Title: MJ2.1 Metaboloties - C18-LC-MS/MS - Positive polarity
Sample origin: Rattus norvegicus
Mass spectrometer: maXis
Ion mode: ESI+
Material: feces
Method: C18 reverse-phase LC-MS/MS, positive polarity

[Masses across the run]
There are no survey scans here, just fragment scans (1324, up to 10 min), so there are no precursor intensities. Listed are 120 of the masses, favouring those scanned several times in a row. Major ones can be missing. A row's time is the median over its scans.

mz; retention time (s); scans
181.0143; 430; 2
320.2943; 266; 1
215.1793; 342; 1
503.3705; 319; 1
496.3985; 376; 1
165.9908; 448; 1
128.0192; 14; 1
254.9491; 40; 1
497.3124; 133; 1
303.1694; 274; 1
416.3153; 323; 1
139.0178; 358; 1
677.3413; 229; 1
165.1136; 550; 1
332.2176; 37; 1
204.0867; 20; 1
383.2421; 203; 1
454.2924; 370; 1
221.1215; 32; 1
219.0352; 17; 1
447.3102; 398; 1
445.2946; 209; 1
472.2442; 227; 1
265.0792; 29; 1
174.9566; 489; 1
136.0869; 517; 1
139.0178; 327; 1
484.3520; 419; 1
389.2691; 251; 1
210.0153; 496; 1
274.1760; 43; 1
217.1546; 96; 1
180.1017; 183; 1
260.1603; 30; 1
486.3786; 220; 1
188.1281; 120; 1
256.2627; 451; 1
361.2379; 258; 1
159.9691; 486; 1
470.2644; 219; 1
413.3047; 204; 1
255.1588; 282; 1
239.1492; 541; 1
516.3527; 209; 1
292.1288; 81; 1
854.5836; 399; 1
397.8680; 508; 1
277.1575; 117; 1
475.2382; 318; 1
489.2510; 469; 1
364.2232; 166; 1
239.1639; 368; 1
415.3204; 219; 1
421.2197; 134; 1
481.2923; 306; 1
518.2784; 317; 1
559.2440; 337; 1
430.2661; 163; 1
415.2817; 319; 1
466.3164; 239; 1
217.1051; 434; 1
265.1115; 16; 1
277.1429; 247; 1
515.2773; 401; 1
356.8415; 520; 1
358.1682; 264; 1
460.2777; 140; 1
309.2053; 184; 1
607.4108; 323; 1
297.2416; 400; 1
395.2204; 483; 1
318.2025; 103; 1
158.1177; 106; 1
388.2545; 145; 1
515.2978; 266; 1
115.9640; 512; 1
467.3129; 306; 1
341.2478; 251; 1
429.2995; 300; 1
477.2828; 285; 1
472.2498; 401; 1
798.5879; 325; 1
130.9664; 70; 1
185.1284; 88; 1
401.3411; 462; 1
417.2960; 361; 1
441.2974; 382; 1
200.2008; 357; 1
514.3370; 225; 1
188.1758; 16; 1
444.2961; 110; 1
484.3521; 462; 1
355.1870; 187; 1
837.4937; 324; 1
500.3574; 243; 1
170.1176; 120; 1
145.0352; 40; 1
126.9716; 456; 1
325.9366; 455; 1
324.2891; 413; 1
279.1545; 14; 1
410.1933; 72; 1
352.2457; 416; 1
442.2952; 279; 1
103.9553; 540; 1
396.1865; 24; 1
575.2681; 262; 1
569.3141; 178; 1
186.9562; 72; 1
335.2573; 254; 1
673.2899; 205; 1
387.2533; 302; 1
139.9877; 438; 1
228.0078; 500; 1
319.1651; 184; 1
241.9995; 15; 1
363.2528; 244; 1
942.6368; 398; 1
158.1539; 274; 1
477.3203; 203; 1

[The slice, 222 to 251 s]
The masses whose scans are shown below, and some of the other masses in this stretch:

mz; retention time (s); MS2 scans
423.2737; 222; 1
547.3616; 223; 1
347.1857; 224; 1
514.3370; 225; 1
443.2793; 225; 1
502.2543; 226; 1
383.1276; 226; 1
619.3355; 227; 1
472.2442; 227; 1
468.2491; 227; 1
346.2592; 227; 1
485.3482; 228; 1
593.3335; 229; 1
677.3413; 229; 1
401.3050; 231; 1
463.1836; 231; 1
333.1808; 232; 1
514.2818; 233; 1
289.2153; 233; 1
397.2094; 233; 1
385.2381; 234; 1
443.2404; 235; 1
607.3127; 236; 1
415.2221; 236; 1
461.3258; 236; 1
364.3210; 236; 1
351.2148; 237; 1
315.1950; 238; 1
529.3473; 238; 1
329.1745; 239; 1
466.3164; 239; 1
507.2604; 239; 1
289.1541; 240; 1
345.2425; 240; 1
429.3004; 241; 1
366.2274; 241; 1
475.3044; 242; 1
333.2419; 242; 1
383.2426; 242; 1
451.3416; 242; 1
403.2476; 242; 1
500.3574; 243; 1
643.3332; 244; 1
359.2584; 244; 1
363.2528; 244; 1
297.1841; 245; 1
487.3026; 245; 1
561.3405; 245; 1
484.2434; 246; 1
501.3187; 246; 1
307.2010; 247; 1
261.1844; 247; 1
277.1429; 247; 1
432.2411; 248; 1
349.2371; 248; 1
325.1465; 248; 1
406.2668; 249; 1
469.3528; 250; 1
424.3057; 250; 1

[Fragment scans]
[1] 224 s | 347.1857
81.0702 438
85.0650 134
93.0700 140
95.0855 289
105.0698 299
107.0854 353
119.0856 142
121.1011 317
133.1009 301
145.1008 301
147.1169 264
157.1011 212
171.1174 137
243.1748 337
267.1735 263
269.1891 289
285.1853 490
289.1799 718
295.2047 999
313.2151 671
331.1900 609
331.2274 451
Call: The ion is C20H27O5+.
Fragment ions: 289.1799 C18H25O3+ (loss of C2H2O2) | 285.1853 C19H25O2+ (loss of CH2O3) | 269.1891 C19H25O+ (loss of CH2O4) | 267.1735 C19H23O+ (loss of CH4O4) | 243.1748 C17H23O+ | 171.1174 C13H15+ | 157.1011 C12H13+ | 147.1169 C11H15+ | 145.1008 C11H13+ | 133.1009 C10H13+ | 121.1011 C9H13+ | 119.0856 C9H11+ | 107.0854 C8H11+ | 105.0698 C8H9+ | 95.0855 C7H11+ | 93.0700 C7H9+ | 85.0650 C5H9O+ | 81.0702 C6H9+

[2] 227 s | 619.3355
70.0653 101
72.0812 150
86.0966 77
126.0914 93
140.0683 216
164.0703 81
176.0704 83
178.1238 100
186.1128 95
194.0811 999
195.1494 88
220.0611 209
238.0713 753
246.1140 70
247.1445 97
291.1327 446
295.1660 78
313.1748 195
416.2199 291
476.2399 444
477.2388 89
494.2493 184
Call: Fragments with one fitting formula: 126.0914 C7H12NO+, 86.0966 C5H12N+, 72.0812 C4H10N+, 70.0653 C4H8N+.

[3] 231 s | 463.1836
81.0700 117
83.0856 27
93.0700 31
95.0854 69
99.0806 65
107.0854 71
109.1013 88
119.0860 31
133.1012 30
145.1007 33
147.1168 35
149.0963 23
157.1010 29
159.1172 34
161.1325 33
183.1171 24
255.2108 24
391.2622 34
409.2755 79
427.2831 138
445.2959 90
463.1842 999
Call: Tentative composition C24H28N2NaO6+. Another ion of the same compound would help confirm this.
Fragment ions: 463.1842 precursor | 183.1171 C14H15+ | 161.1325 C12H17+ | 159.1172 C12H15+ | 157.1010 C12H13+ | 149.0963 C10H13O+ | 147.1168 C11H15+ | 145.1007 C11H13+ | 133.1012 C10H13+ | 119.0860 C9H11+ | 109.1013 C8H13+ | 107.0854 C8H11+ | 99.0806 C6H11O+ | 95.0854 C7H11+ | 93.0700 C7H9+ | 83.0856 C6H11+ | 81.0700 C6H9+

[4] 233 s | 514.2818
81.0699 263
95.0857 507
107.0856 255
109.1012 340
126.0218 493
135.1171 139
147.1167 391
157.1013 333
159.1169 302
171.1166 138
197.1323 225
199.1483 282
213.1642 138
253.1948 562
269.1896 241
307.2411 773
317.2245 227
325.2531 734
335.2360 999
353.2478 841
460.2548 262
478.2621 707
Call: C26H44NO7S+; most likely C26H43NO7S as [M+H]+. No structure assigned. Class: Steroids and steroid derivatives.
Structure candidates for C26H43NO7S [M+H]+, most likely first: CC(=CCC(=O)NCCS(=O)(=O)O)C1CCC2C3C(O)C(O)C4CC(O)CCC4(C)C3CCC12C (in silico), p=20% | CC(C=CC(=O)NCCS(=O)(=O)O)C1CCC2C3C(O)CC4CC(O)CCC4(C)C3CC(O)C12C (in silico), p=3% | not listed, p=77%
Fragment ions: 478.2621 C26H40NO5S+ (loss of 2 H2O) | 353.2478 C24H33O2+ | 335.2360 C24H31O+ | 325.2531 C23H33O+ | 307.2411 C23H31+ | 269.1896 C19H25O+ | 253.1948 C19H25+ | 213.1642 C16H21+ | 199.1483 C15H19+ | 197.1323 C15H17+ | 171.1166 C13H15+ | 159.1169 C12H15+ | 157.1013 C12H13+ | 147.1167 C11H15+ | 135.1171 C10H15+ | 126.0218 C2H8NO3S+ | 109.1012 C8H13+ | 107.0856 C8H11+ | 95.0857 C7H11+ | 81.0699 C6H9+

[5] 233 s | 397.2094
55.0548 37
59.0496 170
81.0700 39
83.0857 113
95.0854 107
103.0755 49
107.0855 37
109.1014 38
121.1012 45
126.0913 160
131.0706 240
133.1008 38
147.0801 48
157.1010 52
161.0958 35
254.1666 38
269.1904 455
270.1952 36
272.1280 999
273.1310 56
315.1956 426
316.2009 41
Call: Fragments with one fitting formula: 157.1010 C12H13+, 131.0706 C6H11O3+, 126.0913 C7H12NO+, 95.0854 C7H11+, 83.0857 C6H11+, 59.0496 C3H7O+.

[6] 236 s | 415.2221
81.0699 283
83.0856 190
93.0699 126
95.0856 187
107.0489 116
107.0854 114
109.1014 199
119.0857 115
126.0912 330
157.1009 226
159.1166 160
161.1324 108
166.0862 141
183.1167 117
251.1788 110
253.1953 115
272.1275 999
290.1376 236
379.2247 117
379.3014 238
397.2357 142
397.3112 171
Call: Fragments with one fitting formula: 161.1324 C12H17+, 159.1166 C12H15+, 157.1009 C12H13+, 119.0857 C9H11+, 109.1014 C8H13+, 107.0854 C8H11+, 95.0856 C7H11+, 93.0699 C7H9+, 83.0856 C6H11+, 81.0699 C6H9+. Ranked ion formulas (unconfirmed): C23H31N2O5+, score 0.24.

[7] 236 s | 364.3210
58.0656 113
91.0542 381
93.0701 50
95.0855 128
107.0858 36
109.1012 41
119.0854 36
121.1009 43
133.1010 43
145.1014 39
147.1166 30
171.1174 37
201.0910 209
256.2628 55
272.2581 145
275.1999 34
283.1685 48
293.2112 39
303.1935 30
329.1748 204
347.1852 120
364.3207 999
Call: C23H42NO2+; most likely C23H42NO2 as [M]+. No structure assigned.
Structure candidates for C23H42NO2 [M]+, most likely first: benzoxonium chloride, CCCCCCCCCCCC[N+](CCO)(CCO)Cc1ccccc1, p=20% | C[N+](C)(CCCCCCCCCCCCC(O)CO)Cc1ccccc1 (in silico), p=11% | not listed, p=69%
Fragment ions: 364.3207 precursor | 272.2581 C16H34NO2+ (loss of C7H8) | 256.2628 C16H34NO+ | 171.1174 C13H15+ | 147.1166 C11H15+ | 145.1014 C11H13+ | 133.1010 C10H13+ | 121.1009 C9H13+ | 119.0854 C9H11+ | 109.1012 C8H13+ | 107.0858 C8H11+ | 95.0855 C7H11+ | 93.0701 C7H9+ | 91.0542 C7H7+ | 58.0656 C3H8N+

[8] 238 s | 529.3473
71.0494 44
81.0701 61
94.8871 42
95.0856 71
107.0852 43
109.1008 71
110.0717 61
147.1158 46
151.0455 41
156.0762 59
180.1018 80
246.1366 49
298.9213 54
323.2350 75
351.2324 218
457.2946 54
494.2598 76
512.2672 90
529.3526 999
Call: Fragments with one fitting formula: 156.0762 C6H10N3O2+, 109.1008 C8H13+, 107.0852 C8H11+, 95.0856 C7H11+, 81.0701 C6H9+, 71.0494 C4H7O+.

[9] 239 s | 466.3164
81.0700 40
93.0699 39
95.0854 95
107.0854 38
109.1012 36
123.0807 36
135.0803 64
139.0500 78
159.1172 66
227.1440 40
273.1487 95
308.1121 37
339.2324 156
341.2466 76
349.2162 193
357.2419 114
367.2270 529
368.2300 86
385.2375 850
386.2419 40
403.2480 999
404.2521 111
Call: C26H44NO6+; most likely C26H40O6 as [M+NH4]+. No structure assigned.
Fragment ions: 403.2480 C24H35O5+ | 385.2375 C24H33O4+ | 367.2270 C24H31O3+ | 357.2419 C23H33O3+ | 349.2162 C24H29O2+ | 341.2466 C23H33O2+ | 339.2324 C23H31O2+ | 159.1172 C12H15+ | 135.0803 C9H11O+ | 95.0854 C7H11+ | 81.0700 C6H9+

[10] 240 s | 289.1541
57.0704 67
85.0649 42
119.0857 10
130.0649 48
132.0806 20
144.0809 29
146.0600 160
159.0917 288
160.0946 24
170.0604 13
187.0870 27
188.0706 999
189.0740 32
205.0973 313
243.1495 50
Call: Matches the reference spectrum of Trp-C5:0. Formula C16H20N2O3, ion [M+H]+, structure c12ccccc1c(CC(NC(=O)CCCC)C(=O)O)c[nH]2. Regioisomers cannot be ruled out by MS2.
Fragment ions: 243.1495 C15H19N2O+ (loss of CH2O2) | 205.0973 C11H13N2O2+ from *NC(Cc1c[nH]c2ccccc12)C(=O)O | 188.0706 C11H10NO2+ from *C(Cc1c[nH]c2ccccc12)C(=O)O | 187.0870 C11H11N2O+ | 170.0604 C11H8NO+ | 159.0917 C10H11N2+ tryptophan immonium | 146.0600 C9H8NO+ | 144.0809 C10H10N+ | 132.0806 C9H10N+ from *Cc1c[nH]c2ccccc12 | 130.0649 C9H8N+ indolylmethyl (quinolinium) | 85.0649 C5H9O+ from *C(=O)CCCC | 57.0704 C4H9+ from *CCCC

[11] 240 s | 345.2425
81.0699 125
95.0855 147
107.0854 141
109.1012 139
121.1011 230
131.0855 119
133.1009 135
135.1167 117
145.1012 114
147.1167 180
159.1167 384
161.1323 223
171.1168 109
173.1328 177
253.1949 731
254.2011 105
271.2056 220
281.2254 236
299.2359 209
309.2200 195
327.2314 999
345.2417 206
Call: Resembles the [M+H-H2O]+ spectrum of a known compound (CC1(C(=O)O)CCCC2(C)C1CCC13CC(CCC21)C1(CO)OC31, m/z 317.2111); the precursor differs by +C2H4. Ion formula C22H33O3+. Treat the relationship as a lead only.
Fragment ions: 345.2417 precursor | 327.2314 C22H31O2+ (loss of H2O) | 309.2200 C22H29O+ (loss of 2 H2O) | 299.2359 C21H31O+ (loss of CH2O2) | 281.2254 C21H29+ (loss of CH2O2 + H2O) | 271.2056 C19H27O+ (loss of C3H6O2) | 253.1949 C19H25+ (loss of C3H8O3) | 173.1328 C13H17+ | 171.1168 C13H15+ | 161.1323 C12H17+ | 159.1167 C12H15+ | 147.1167 C11H15+ | 145.1012 C11H13+ | 135.1167 C10H15+ | 133.1009 C10H13+ | 131.0855 C10H11+ | 121.1011 C9H13+ | 109.1012 C8H13+ | 107.0854 C8H11+ | 95.0855 C7H11+ | 81.0699 C6H9+

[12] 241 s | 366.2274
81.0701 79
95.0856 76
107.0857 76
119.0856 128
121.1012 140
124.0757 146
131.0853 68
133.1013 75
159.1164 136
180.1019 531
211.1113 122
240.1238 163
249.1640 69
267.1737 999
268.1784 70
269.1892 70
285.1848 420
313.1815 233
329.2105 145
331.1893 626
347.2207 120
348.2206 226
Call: The ion is C20H32NO5+. Class: Prenol lipids.
Fragment ions: 331.1893 C20H27O4+ (loss of H2O + NH3) | 313.1815 C20H25O3+ (loss of 2 H2O + NH3) | 285.1848 C19H25O2+ | 269.1892 C19H25O+ | 267.1737 C19H23O+ | 249.1640 C19H21+ | 240.1238 C12H18NO4+ | 180.1019 C10H14NO2+ | 159.1164 C12H15+ | 133.1013 C10H13+ | 131.0853 C10H11+ | 121.1012 C9H13+ | 119.0856 C9H11+ | 107.0857 C8H11+ | 95.0856 C7H11+ | 81.0701 C6H9+

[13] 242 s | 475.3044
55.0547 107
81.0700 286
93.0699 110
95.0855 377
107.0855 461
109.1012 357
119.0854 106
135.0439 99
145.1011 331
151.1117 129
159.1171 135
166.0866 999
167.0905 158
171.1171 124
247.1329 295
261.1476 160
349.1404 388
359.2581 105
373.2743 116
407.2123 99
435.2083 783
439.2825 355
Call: The ion is C28H43O6+.
Fragment ions: 439.2825 C28H39O4+ (loss of 2 H2O) | 373.2743 C24H37O3+ | 359.2581 C23H35O3+ | 261.1476 C16H21O3+ | 247.1329 C15H19O3+ | 171.1171 C13H15+ | 159.1171 C12H15+ | 151.1117 C10H15O+ | 145.1011 C11H13+ | 135.0439 C8H7O2+ | 119.0854 C9H11+ | 109.1012 C8H13+ | 107.0855 C8H11+ | 95.0855 C7H11+ | 93.0699 C7H9+ | 81.0700 C6H9+ | 55.0547 C4H7+

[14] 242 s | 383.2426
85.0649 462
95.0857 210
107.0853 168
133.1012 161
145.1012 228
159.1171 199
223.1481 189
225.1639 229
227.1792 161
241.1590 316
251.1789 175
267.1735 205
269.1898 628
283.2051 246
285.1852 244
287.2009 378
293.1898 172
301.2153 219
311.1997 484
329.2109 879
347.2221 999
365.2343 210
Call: C21H35O6+; most likely C21H34O6 as [M+H]+. No structure assigned. Class: Steroids and steroid derivatives.
Fragment ions: 347.2221 C21H31O4+ (loss of 2 H2O) | 329.2109 C21H29O3+ (loss of 3 H2O) | 311.1997 C21H27O2+ | 301.2153 C20H29O2+ | 293.1898 C21H25O+ | 287.2009 C19H27O2+ | 285.1852 C19H25O2+ | 283.2051 C20H27O+ | 269.1898 C19H25O+ | 267.1735 C19H23O+ | 251.1789 C19H23+ | 159.1171 C12H15+ | 145.1012 C11H13+ | 133.1012 C10H13+ | 107.0853 C8H11+ | 95.0857 C7H11+ | 85.0649 C5H9O+

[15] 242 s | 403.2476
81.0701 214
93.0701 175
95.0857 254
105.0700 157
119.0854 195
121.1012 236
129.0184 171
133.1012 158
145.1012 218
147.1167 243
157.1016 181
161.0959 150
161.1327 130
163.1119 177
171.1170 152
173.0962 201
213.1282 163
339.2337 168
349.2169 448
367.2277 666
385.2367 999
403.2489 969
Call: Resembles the [M+H]+ spectrum of 7alpha-hydroxy-3-oxochol-4-en-24-oic Acid (CC(CCC(=O)O)C1CCC2C3C(O)C=C4CC(=O)CCC4(C)C3CCC12C, m/z 389.2686); the precursor differs by +O -H2. That gives C24H34O5 ([M+H]+). The link is tentative.
Fragment ions: 403.2489 precursor | 385.2367 C24H33O4+ (loss of H2O) | 367.2277 C24H31O3+ (loss of 2 H2O) | 349.2169 C24H29O2+ (loss of 3 H2O) | 339.2337 C23H31O2+ (loss of CH2O2 + H2O) | 173.0962 C12H13O+ | 171.1170 C13H15+ | 163.1119 C11H15O+ | 161.1327 C12H17+ | 161.0959 C11H13O+ | 157.1016 C12H13+ | 147.1167 C11H15+ | 145.1012 C11H13+ | 133.1012 C10H13+ | 121.1012 C9H13+ | 119.0854 C9H11+ | 105.0700 C8H9+ | 95.0857 C7H11+ | 93.0701 C7H9+ | 81.0701 C6H9+

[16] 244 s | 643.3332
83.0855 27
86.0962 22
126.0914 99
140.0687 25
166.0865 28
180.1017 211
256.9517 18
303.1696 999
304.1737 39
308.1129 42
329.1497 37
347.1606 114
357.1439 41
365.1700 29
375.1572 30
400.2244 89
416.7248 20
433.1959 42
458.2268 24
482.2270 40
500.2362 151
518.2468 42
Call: C33H47N4O9+; most likely C33H46N4O9 as [M+H]+. No structure assigned.
Fragment ions: 482.2270 C26H32N3O6+ | 433.1959 C22H29N2O7+ | 357.1439 C19H21N2O5+ | 347.1606 C18H23N2O5+ | 308.1129 C15H18NO6+ | 303.1696 C17H23N2O3+ | 180.1017 C10H14NO2+ | 126.0914 C7H12NO+

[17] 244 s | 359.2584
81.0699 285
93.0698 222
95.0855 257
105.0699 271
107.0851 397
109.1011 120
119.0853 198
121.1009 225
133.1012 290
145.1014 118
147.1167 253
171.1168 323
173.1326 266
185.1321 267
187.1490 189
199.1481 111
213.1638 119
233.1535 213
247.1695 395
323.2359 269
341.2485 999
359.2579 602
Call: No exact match. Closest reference: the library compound, CC(CCC(=O)O)C1CCC2C3C(O)C(C)C4CC(O)CCC4(C)C3CC(O)C12C ([M+H-2H2O]+ 387.2894), shifted by -28.0313 (-C2H4). Ion formula C23H35O3+. The link is tentative.
Fragment ions: 359.2579 precursor | 341.2485 C23H33O2+ (loss of H2O) | 323.2359 C23H31O+ (loss of 2 H2O) | 247.1695 C16H23O2+ | 233.1535 C15H21O2+ | 213.1638 C16H21+ | 199.1481 C15H19+ | 187.1490 C14H19+ | 185.1321 C14H17+ | 173.1326 C13H17+ | 171.1168 C13H15+ | 147.1167 C11H15+ | 145.1014 C11H13+ | 133.1012 C10H13+ | 121.1009 C9H13+ | 119.0853 C9H11+ | 109.1011 C8H13+ | 107.0851 C8H11+ | 105.0699 C8H9+ | 95.0855 C7H11+ | 93.0698 C7H9+ | 81.0699 C6H9+

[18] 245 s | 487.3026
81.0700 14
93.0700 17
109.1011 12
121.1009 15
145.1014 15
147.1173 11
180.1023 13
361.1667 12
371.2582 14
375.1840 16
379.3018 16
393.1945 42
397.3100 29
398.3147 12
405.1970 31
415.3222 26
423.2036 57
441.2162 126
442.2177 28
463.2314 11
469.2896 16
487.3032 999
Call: The ion is C27H44NaO6+.

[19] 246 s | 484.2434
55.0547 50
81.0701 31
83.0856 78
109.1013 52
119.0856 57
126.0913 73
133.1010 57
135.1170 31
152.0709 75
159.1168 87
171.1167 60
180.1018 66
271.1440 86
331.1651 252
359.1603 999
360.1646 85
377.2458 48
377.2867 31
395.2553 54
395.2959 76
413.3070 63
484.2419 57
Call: Tentative composition C26H34N3O6+.
Fragment ions: 484.2419 precursor | 359.1603 C19H23N2O5+ | 331.1651 C18H23N2O4+ | 271.1440 C16H19N2O2+ | 180.1018 C10H14NO2+ | 171.1167 C13H15+ | 159.1168 C12H15+ | 152.0709 C8H10NO2+ | 133.1010 C10H13+ | 126.0913 C7H12NO+ | 119.0856 C9H11+ | 109.1013 C8H13+ | 83.0856 C6H11+ | 55.0547 C4H7+

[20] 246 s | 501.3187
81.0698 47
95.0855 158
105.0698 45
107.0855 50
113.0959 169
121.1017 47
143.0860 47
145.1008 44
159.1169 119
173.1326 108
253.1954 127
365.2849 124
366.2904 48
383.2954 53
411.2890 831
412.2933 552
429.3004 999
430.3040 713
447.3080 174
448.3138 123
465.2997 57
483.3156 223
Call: Fragments with one fitting formula: 173.1326 C13H17+, 159.1169 C12H15+, 107.0855 C8H11+, 95.0855 C7H11+. Ranked ion formulas (unconfirmed): C28H46NaO6+, score 0.18.

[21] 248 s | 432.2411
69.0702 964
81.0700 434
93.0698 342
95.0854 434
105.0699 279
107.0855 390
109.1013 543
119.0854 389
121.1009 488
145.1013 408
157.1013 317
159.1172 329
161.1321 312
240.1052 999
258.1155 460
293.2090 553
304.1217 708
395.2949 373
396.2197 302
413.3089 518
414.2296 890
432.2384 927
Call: Neutral losses: H2O to 414.2296, 2 H2O to 396.2197. Ranked ion formulas (unconfirmed): C21H38NO6S+, score 0.65. The first would be C21H37NO6S as [M+H]+. Under C21H38NO6S+: assigned ions: 414.2296 C21H36NO5S+, 396.2197 C21H34NO4S+, 304.1217 C13H22NO5S+, 258.1155 C12H20NO3S+, 240.1052 C12H18NO2S+, 161.1321 C12H17+, 159.1172 C12H15+, 157.1013 C12H13+, 145.1013 C11H13+, 121.1009 C9H13+, 119.0854 C9H11+, 109.1013 C8H13+, 107.0855 C8H11+, 105.0699 C8H9+, 95.0854 C7H11+, 93.0698 C7H9+, 81.0700 C6H9+, 69.0702 C5H9+.

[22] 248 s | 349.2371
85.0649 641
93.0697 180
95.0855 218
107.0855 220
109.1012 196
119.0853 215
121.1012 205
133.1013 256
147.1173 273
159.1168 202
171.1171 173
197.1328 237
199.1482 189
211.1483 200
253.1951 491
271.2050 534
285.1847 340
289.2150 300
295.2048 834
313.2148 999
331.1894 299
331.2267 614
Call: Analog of Alfaxalone (CC(=O)C1CCC2C3CCC4CC(O)CCC4(C)C3C(=O)CC12C); mass difference +15.9949, +O. Formula C21H32O4, [M+H]+. The scaffold is a hypothesis.
Fragment ions: 331.2267 C21H31O3+ (loss of H2O) | 313.2148 C21H29O2+ (loss of 2 H2O) | 295.2048 C21H27O+ (loss of 3 H2O) | 289.2150 C19H29O2+ (loss of C2H4O2) | 271.2050 C19H27O+ (loss of C2H6O3) | 199.1482 C15H19+ | 171.1171 C13H15+ | 159.1168 C12H15+ | 147.1173 C11H15+ | 133.1013 C10H13+ | 121.1012 C9H13+ | 119.0853 C9H11+ | 109.1012 C8H13+ | 107.0855 C8H11+ | 95.0855 C7H11+ | 93.0697 C7H9+ | 85.0649 C5H9O+

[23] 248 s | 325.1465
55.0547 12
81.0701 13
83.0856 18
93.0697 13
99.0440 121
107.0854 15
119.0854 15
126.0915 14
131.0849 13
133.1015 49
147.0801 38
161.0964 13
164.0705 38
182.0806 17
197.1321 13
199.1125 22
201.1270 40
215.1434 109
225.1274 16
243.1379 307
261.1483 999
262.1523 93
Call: Fragments with one fitting formula: 99.0440 C5H7O2+. Ranked ion formulas (unconfirmed): C17H25O4S+, score 0.29.

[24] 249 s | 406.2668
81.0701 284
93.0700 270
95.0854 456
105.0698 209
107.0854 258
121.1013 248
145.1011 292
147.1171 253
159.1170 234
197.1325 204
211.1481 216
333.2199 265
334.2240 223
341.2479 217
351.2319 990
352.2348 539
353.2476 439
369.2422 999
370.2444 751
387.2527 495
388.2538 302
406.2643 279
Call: C24H37O5+; most likely C24H36O5 as [M+H]+. No structure assigned. Class: Steroids and steroid derivatives. What was isolated is the M+1 isotope of that ion.

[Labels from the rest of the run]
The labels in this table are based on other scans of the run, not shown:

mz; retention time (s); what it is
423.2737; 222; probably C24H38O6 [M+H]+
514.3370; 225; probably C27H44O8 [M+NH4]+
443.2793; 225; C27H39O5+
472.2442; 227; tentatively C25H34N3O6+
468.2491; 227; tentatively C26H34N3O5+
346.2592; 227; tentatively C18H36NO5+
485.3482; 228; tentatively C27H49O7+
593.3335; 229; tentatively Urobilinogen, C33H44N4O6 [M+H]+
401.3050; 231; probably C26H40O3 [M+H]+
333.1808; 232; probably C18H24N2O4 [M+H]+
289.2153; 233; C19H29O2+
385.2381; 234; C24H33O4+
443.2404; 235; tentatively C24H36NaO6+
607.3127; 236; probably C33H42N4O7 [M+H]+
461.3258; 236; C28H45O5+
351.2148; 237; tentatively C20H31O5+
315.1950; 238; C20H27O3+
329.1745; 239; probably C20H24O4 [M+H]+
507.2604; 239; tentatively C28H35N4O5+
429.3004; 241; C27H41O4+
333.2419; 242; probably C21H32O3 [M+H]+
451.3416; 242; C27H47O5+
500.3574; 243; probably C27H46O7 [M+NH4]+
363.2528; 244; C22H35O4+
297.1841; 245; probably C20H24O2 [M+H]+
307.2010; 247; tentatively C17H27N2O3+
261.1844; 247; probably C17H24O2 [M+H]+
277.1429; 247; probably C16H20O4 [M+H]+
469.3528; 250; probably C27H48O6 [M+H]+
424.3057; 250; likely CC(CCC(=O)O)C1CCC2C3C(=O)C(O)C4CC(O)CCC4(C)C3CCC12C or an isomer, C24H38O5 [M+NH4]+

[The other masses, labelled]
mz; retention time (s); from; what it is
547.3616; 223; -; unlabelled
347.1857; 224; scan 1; C20H27O5+
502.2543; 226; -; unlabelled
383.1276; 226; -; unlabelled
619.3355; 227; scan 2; unlabelled
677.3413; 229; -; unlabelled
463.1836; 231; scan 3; tentatively C24H28N2NaO6+
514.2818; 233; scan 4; probably C26H43NO7S [M+H]+
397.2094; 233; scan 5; unlabelled
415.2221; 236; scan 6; unlabelled
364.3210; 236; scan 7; probably C23H42NO2 [M]+
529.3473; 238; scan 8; unlabelled
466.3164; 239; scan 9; probably C26H40O6 [M+NH4]+
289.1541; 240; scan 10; putatively Trp-C5:0, C16H20N2O3 [M+H]+
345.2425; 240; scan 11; C22H33O3+
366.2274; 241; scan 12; C20H32NO5+
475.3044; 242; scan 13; C28H43O6+
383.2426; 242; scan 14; probably C21H34O6 [M+H]+
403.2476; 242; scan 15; probably C24H34O5 [M+H]+
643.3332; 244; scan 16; probably C33H46N4O9 [M+H]+
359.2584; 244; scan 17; C23H35O3+
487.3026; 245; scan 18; probably C27H44NaO6+
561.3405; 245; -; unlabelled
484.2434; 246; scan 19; tentatively C26H34N3O6+
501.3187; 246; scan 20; unlabelled
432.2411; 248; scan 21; unlabelled
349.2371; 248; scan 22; probably C21H32O4 [M+H]+
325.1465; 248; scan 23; unlabelled
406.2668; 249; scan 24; perhaps an isotope peak of C24H37O5+